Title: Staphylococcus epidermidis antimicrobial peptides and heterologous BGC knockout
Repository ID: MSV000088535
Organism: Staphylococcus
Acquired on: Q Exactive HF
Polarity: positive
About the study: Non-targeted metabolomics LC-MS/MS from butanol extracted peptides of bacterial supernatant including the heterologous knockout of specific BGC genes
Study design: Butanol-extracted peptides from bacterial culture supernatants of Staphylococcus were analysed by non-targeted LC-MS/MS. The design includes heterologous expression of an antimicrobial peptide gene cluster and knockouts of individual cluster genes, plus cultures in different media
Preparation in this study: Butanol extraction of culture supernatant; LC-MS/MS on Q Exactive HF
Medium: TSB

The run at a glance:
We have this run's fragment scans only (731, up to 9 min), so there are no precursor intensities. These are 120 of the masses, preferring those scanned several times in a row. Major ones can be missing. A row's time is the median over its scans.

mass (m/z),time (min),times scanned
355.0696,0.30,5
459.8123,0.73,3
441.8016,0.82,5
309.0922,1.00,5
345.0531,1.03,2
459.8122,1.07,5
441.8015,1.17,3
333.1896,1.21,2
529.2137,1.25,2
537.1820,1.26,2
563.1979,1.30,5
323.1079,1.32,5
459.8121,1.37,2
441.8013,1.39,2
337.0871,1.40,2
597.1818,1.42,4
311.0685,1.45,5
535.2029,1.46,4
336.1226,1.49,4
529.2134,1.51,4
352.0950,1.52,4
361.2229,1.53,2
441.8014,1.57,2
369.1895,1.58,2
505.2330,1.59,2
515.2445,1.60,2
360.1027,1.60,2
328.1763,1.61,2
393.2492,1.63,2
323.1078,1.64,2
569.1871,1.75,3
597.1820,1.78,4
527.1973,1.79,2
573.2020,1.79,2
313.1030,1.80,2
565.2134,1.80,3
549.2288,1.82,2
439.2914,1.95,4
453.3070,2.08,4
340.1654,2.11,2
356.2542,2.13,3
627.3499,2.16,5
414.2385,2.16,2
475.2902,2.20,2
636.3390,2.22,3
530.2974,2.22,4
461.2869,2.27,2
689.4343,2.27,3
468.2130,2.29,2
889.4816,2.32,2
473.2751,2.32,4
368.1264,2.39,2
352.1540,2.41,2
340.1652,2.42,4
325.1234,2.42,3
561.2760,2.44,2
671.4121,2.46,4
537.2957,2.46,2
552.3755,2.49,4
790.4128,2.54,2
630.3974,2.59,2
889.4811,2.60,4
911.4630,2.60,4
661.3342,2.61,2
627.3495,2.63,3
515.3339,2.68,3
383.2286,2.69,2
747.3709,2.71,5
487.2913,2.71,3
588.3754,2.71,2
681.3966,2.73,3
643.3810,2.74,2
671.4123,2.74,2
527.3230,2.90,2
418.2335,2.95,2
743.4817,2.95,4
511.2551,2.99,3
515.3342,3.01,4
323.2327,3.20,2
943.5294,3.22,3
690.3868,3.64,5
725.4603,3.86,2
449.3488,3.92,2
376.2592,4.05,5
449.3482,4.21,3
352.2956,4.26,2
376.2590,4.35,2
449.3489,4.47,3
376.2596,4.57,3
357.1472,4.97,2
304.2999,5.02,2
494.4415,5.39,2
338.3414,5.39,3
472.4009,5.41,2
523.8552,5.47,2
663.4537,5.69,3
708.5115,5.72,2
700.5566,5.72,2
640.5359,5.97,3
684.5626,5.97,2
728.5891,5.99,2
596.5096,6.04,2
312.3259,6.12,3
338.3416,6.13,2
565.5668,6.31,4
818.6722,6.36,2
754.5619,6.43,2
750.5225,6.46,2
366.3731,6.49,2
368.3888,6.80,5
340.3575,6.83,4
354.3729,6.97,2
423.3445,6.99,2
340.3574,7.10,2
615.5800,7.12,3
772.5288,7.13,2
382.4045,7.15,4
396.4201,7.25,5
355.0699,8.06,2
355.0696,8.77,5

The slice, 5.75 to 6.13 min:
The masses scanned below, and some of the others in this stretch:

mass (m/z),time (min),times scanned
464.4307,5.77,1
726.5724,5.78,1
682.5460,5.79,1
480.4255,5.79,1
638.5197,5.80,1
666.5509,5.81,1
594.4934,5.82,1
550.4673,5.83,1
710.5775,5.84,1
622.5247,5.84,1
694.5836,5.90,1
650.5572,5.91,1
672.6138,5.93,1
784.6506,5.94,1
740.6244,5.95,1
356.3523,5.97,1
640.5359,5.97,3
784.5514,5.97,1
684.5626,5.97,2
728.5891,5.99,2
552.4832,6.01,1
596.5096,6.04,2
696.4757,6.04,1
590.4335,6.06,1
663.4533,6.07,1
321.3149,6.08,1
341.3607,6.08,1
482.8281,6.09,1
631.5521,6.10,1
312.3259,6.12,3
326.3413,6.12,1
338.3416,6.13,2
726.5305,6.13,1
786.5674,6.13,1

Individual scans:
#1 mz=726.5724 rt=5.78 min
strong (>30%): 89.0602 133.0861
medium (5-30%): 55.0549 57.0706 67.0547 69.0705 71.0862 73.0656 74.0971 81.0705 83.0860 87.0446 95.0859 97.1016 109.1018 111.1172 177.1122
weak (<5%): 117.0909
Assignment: Tentatively CCCCCCCCC=CCCCCCCCCOCCOCCOCCOCCOCCOCCOCCOCCOCCOCCO or a related isomer (C38H76O11, [M+NH4]+). Confidence 0.62. Class: Organooxygen compounds.
Peak formulas, by exact mass:
- 117.0909 C6H13O2+
- 111.1172 C8H15+
- 109.1018 C8H13+
- 97.1016 C7H13+
- 95.0859 C7H11+
- 87.0446 C4H7O2+
- 83.0860 C6H11+
- 81.0705 C6H9+
- 73.0656 C4H9O+
- 71.0862 C5H11+
- 69.0705 C5H9+
- 67.0547 C5H7+
- 57.0706 C4H9+
- 55.0549 C4H7+

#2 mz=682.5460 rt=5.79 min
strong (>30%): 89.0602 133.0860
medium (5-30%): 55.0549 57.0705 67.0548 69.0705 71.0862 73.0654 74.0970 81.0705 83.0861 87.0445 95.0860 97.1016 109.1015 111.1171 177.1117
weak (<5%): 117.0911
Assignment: C36H76NO10+; most likely C36H72O10 as [M+NH4]+. No structure assigned. Confidence 0.91. Class: Organooxygen compounds.
Peak formulas, by exact mass:
- 117.0911 C6H13O2+
- 111.1171 C8H15+
- 109.1015 C8H13+
- 97.1016 C7H13+
- 95.0860 C7H11+
- 87.0445 C4H7O2+
- 83.0861 C6H11+
- 81.0705 C6H9+
- 73.0654 C4H9O+
- 71.0862 C5H11+
- 69.0705 C5H9+
- 67.0548 C5H7+
- 57.0705 C4H9+
- 55.0549 C4H7+
Structure candidates for C36H72O10 [M+NH4]+, most likely first:
- CCCCCCCCC=CCCCCCCCCOCCOCCOCCOCCOCCOCCOCCOCCOCCO: 49%
- not listed: 51%

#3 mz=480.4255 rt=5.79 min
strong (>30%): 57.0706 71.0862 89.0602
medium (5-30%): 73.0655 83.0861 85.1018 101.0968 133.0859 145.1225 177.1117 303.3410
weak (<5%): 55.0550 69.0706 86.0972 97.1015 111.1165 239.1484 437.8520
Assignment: Tentatively CCCCCCCCCCCCOCCOCCOCCOCCOCCOCCCC or a related isomer (C26H54O6, [M+NH4]+). Confidence 0.67.
Peak formulas, by exact mass:
- 145.1225 C8H17O2+
- 101.0968 C6H13O+
- 97.1015 C7H13+
- 85.1018 C6H13+
- 83.0861 C6H11+
- 73.0655 C4H9O+
- 71.0862 C5H11+
- 57.0706 C4H9+

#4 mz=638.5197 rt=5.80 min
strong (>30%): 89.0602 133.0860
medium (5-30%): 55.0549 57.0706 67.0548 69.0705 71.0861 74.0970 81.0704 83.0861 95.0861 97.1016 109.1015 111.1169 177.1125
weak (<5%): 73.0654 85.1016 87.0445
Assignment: Tentatively CCCCCCCCC=CCCCCCCCCOCCOCCOCCOCCOCCOCCOCCOCCO or a related isomer (C34H68O9, [M+NH4]+). Confidence 0.53. Class: Organooxygen compounds.
Peak formulas, by exact mass:
- 111.1169 C8H15+
- 109.1015 C8H13+
- 97.1016 C7H13+
- 95.0861 C7H11+
- 87.0445 C4H7O2+
- 85.1016 C6H13+
- 83.0861 C6H11+
- 81.0704 C6H9+
- 73.0654 C4H9O+
- 71.0861 C5H11+
- 69.0705 C5H9+
- 67.0548 C5H7+
- 57.0706 C4H9+
- 55.0549 C4H7+

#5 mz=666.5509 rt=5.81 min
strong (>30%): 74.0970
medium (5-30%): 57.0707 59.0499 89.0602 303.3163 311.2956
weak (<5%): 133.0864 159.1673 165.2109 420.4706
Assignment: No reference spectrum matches. Formula candidates: C36H76NO9+ 0.63. Assuming C36H76NO9+: assigned ions: 311.2956 C20H39O2+, 59.0499 C3H7O+, 57.0707 C4H9+.

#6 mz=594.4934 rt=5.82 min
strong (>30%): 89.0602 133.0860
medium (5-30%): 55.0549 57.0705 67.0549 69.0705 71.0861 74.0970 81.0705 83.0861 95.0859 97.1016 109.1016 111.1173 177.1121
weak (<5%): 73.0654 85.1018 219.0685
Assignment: Tentatively CCCCCCCCC=CCCCCCCCCOCCOCCOCCOCCOCCOCCOCCO or a related isomer (C32H64O8, [M+NH4]+). Confidence 0.61.
Peak formulas, by exact mass:
- 111.1173 C8H15+
- 109.1016 C8H13+
- 97.1016 C7H13+
- 95.0859 C7H11+
- 85.1018 C6H13+
- 83.0861 C6H11+
- 81.0705 C6H9+
- 71.0861 C5H11+
- 69.0705 C5H9+
- 67.0549 C5H7+
- 57.0705 C4H9+
- 55.0549 C4H7+

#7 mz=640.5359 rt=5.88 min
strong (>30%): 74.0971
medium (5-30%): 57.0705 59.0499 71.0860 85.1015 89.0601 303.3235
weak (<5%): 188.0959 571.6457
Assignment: Ion formula C34H74NO9+; adduct and structure open. Confidence 0.95. Class: Organooxygen compounds. A better scan would help confirm this.
Peak formulas, by exact mass:
- 85.1015 C6H13+
- 71.0860 C5H11+
- 59.0499 C3H7O+
- 57.0705 C4H9+

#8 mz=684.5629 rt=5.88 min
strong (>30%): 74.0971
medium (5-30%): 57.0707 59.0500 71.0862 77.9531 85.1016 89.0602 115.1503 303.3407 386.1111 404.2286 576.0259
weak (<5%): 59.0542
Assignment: Tentative composition C36H78NO10+. A better scan would help confirm this. Confidence 0.89.
Peak formulas, by exact mass:
- 85.1016 C6H13+
- 71.0862 C5H11+
- 59.0500 C3H7O+
- 57.0707 C4H9+

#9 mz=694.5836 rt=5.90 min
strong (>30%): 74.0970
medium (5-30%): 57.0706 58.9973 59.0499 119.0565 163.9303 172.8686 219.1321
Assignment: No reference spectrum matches. Formula candidates: C38H80NO9+ 0.16. Small ions: 74.0970 C4H12N+.

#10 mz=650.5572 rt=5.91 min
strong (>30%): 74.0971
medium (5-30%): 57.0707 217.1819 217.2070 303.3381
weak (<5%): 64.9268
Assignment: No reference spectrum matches. Formula candidates: C36H76NO8+ 0.14. Small ions: 74.0971 C4H12N+.

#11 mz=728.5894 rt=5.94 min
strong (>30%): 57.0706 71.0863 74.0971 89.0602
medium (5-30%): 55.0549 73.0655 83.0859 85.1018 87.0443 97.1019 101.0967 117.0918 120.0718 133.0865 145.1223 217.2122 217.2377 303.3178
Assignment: Ion formula C38H82NO11+; adduct and structure open. Confidence 0.94. Class: Organooxygen compounds.
Peak formulas, by exact mass:
- 145.1223 C8H17O2+
- 117.0918 C6H13O2+
- 101.0967 C6H13O+
- 97.1019 C7H13+
- 87.0443 C4H7O2+
- 85.1018 C6H13+
- 83.0859 C6H11+
- 73.0655 C4H9O+
- 71.0863 C5H11+
- 57.0706 C4H9+
- 55.0549 C4H7+

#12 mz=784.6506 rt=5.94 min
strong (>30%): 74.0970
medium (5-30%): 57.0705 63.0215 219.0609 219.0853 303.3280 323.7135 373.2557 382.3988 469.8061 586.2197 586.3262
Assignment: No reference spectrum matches. No confident formula. Small ions: 74.0970 C4H12N+, 57.0705 C4H9+.

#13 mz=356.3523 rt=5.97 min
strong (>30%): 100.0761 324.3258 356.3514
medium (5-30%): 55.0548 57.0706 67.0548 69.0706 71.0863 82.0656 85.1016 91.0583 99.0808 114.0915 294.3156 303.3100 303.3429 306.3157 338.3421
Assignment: C22H46NO2+; most likely C22H45NO2 as [M+H]+. No structure assigned. Confidence 0.94.
Peak formulas, by exact mass:
- 356.3514 precursor
- 338.3421 C22H44NO+
- 306.3157 C21H40N+
- 294.3156 C20H40N+
- 114.0915 C6H12NO+
- 100.0761 C5H10NO+
- 99.0808 C6H11O+
- 85.1016 C6H13+
- 82.0656 C5H8N+
- 71.0863 C5H11+
- 69.0706 C5H9+
- 67.0548 C5H7+
- 57.0706 C4H9+
- 55.0548 C4H7+

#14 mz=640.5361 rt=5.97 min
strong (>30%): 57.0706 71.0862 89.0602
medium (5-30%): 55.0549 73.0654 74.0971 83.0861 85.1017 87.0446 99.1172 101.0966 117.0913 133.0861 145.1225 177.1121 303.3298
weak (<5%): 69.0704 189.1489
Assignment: Tentatively CCCCCCCCCCCCCCCCCCOCCOCCOCCOCCOCCOCCOCCOCCO or a related isomer (C34H70O9, [M+NH4]+). Confidence 0.60. Class: Organooxygen compounds.
Peak formulas, by exact mass:
- 189.1489 C10H21O3+
- 145.1225 C8H17O2+
- 117.0913 C6H13O2+
- 101.0966 C6H13O+
- 99.1172 C7H15+
- 87.0446 C4H7O2+
- 85.1017 C6H13+
- 83.0861 C6H11+
- 73.0654 C4H9O+
- 71.0862 C5H11+
- 69.0704 C5H9+
- 57.0706 C4H9+
- 55.0549 C4H7+

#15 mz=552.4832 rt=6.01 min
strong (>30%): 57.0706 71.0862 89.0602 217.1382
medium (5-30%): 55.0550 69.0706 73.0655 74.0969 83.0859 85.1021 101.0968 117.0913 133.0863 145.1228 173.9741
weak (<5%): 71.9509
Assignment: Ion formula C30H66NO7+; adduct and structure open. Confidence 0.99. Class: Organooxygen compounds.
Peak formulas, by exact mass:
- 145.1228 C8H17O2+
- 117.0913 C6H13O2+
- 101.0968 C6H13O+
- 85.1021 C6H13+
- 83.0859 C6H11+
- 73.0655 C4H9O+
- 71.0862 C5H11+
- 69.0706 C5H9+
- 57.0706 C4H9+
- 55.0550 C4H7+

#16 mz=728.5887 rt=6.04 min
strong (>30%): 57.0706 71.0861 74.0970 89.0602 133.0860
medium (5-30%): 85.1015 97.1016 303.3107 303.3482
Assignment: Ion formula C38H82NO11+; adduct and structure open. Confidence 0.94. Class: Organooxygen compounds.
Peak formulas, by exact mass:
- 97.1016 C7H13+
- 85.1015 C6H13+
- 71.0861 C5H11+
- 57.0706 C4H9+

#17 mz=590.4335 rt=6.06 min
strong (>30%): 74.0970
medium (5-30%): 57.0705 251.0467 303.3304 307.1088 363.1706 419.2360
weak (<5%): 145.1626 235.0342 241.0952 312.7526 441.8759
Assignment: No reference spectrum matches. No confident formula. Small ions: 74.0970 C4H12N+, 57.0705 C4H9+.

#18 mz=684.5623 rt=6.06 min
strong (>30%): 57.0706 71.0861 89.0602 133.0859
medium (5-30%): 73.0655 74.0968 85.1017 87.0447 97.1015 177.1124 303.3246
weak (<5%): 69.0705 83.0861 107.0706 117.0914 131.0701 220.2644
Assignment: Tentatively CCCCCCCCCCCCCCCCCCOCCOCCOCCOCCOCCOCCOCCOCCOCCO or a related isomer (C36H74O10, [M+NH4]+). Confidence 0.54. Class: Organooxygen compounds.
Peak formulas, by exact mass:
- 117.0914 C6H13O2+
- 97.1015 C7H13+
- 87.0447 C4H7O2+
- 85.1017 C6H13+
- 83.0861 C6H11+
- 73.0655 C4H9O+
- 71.0861 C5H11+
- 69.0705 C5H9+
- 57.0706 C4H9+

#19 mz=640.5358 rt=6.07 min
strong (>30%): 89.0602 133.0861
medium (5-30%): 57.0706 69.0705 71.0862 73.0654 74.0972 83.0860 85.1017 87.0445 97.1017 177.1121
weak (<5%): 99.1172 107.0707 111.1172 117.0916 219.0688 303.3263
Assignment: Tentatively CCCCCCCCCCCCCCCCCCOCCOCCOCCOCCOCCOCCOCCOCCO or a related isomer (C34H70O9, [M+NH4]+). Confidence 0.62. Class: Organooxygen compounds.
Peak formulas, by exact mass:
- 117.0916 C6H13O2+
- 111.1172 C8H15+
- 97.1017 C7H13+
- 87.0445 C4H7O2+
- 85.1017 C6H13+
- 83.0860 C6H11+
- 73.0654 C4H9O+
- 71.0862 C5H11+
- 69.0705 C5H9+
- 57.0706 C4H9+

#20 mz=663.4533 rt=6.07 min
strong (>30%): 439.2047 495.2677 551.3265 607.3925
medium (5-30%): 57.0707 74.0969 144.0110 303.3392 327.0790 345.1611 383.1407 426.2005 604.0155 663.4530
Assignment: Best structure, with high confidence: Tris(2,4-di-tert-butylphenyl)phosphate, CC(C)(C)c1ccc(OP(=O)(Oc2ccc(C(C)(C)C)cc2C(C)(C)C)Oc2ccc(C(C)(C)C)cc2C(C)(C)C)c(C(C)(C)C)c1 (C42H63O4P, [M+H]+). Confidence 0.90. Class: Organic phosphoric acids and derivatives.
Peak formulas, by exact mass:
- 663.4530 precursor
- 607.3925 C38H56O4P+
- 495.2677 C30H40O4P+
- 439.2047 C26H32O4P+
- 383.1407 C22H24O4P+
- 327.0790 C18H16O4P+
- 57.0707 C4H9+ (*C(C)(C)C)
Structure candidates for C42H63O4P [M+H]+, most likely first:
- Tris(2,4-di-tert-butylphenyl)phosphate, CC(C)(C)c1ccc(OP(=O)(Oc2ccc(C(C)(C)C)cc2C(C)(C)C)Oc2ccc(C(C)(C)C)cc2C(C)(C)C)c(C(C)(C)C)c1: 90%
- not listed: 10%

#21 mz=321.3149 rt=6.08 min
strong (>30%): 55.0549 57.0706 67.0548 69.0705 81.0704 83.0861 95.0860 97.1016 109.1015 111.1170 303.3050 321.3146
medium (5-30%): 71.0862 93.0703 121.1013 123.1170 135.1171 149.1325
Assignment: Ion formula C22H41O+; adduct and structure open. Confidence 1.00. Class: Fatty Acyls.
Peak formulas, by exact mass:
- 321.3146 precursor
- 303.3050 C22H39+
- 149.1325 C11H17+
- 135.1171 C10H15+
- 123.1170 C9H15+
- 121.1013 C9H13+
- 111.1170 C8H15+
- 109.1015 C8H13+
- 97.1016 C7H13+
- 95.0860 C7H11+
- 93.0703 C7H9+
- 83.0861 C6H11+
- 81.0704 C6H9+
- 71.0862 C5H11+
- 69.0705 C5H9+
- 67.0548 C5H7+
- 57.0706 C4H9+
- 55.0549 C4H7+

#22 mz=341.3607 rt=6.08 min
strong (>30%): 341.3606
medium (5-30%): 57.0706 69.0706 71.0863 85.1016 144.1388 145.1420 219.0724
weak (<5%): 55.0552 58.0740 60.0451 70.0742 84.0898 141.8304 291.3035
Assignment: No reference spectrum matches. No confident formula. Small ions: 85.1016 C6H13+.

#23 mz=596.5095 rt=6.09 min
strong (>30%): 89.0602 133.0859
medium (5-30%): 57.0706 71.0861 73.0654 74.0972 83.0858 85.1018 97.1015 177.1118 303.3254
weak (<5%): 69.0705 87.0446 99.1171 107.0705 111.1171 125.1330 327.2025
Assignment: C32H70NO8+; most likely C32H66O8 as [M+NH4]+. No structure assigned. Confidence 0.97.
Peak formulas, by exact mass:
- 97.1015 C7H13+
- 85.1018 C6H13+
- 83.0858 C6H11+
- 73.0654 C4H9O+
- 71.0861 C5H11+
- 57.0706 C4H9+
Structure candidates for C32H66O8 [M+NH4]+, most likely first:
- CCCCCCCCCCCCCCCCCCOCCOCCOCCOCCOCCOCCOCCO: 51%
- not listed: 49%

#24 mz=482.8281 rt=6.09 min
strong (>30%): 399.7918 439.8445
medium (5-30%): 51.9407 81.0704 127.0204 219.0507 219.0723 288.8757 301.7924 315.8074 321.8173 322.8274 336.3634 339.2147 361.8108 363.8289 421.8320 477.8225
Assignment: Reads as inorganic or metal-containing ion. Confidence 0.80.

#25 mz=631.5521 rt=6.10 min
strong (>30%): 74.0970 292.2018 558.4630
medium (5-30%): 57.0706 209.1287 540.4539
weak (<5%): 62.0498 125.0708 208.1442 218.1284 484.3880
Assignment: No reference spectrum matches. Formula candidates: C38H71N4O3+ 0.23. Small ions: 74.0970 C4H12N+.

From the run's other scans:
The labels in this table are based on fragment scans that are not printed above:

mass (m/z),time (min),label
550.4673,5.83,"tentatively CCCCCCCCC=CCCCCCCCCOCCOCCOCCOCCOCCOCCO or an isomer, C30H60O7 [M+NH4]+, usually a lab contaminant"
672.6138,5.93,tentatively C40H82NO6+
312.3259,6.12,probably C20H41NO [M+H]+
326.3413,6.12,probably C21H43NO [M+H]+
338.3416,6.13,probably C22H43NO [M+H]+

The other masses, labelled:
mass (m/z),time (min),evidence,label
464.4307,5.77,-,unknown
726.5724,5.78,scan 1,"tentatively CCCCCCCCC=CCCCCCCCCOCCOCCOCCOCCOCCOCCOCCOCCOCCOCCO or an isomer, C38H76O11 [M+NH4]+, usually a lab contaminant"
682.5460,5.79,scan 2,probably C36H72O10 [M+NH4]+
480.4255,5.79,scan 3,"tentatively CCCCCCCCCCCCOCCOCCOCCOCCOCCOCCCC or an isomer, C26H54O6 [M+NH4]+, usually a lab contaminant"
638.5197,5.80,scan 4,"tentatively CCCCCCCCC=CCCCCCCCCOCCOCCOCCOCCOCCOCCOCCOCCO or an isomer, C34H68O9 [M+NH4]+, usually a lab contaminant"
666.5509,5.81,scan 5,unknown
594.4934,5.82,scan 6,"tentatively CCCCCCCCC=CCCCCCCCCOCCOCCOCCOCCOCCOCCOCCO or an isomer, C32H64O8 [M+NH4]+, usually a lab contaminant"
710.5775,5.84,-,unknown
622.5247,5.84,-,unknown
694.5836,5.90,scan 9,unknown
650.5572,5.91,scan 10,unknown
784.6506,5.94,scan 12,unknown
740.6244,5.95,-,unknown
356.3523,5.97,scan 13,probably C22H45NO2 [M+H]+
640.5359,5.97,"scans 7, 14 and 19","tentatively CCCCCCCCCCCCCCCCCCOCCOCCOCCOCCOCCOCCOCCOCCO or an isomer, C34H70O9 [M+NH4]+, usually a lab contaminant"
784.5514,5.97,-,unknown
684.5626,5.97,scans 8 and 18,"tentatively CCCCCCCCCCCCCCCCCCOCCOCCOCCOCCOCCOCCOCCOCCOCCO or an isomer, C36H74O10 [M+NH4]+, usually a lab contaminant"
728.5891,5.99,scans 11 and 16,C38H82NO11+
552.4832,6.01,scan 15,C30H66NO7+
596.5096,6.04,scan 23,probably C32H66O8 [M+NH4]+
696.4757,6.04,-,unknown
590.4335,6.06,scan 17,unknown
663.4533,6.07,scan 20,"Tris(2,4-di-tert-butylphenyl)phosphate, C42H63O4P [M+H]+, usually a lab contaminant"
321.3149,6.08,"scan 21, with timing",probably [M+H-NH3]+ of the molecule that gives 338.3416 (C22H43NO)
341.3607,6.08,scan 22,unknown
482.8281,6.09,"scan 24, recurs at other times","probably an inorganic or metal-containing ion (perhaps background, or a peak's tail)"
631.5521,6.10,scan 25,unknown
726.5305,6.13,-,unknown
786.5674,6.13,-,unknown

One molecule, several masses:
- At 6.13 min, 2 masses probably come from one molecule, C22H43NO: 338.3416 [M+H]+ and 321.3149 [M+H-NH3]+.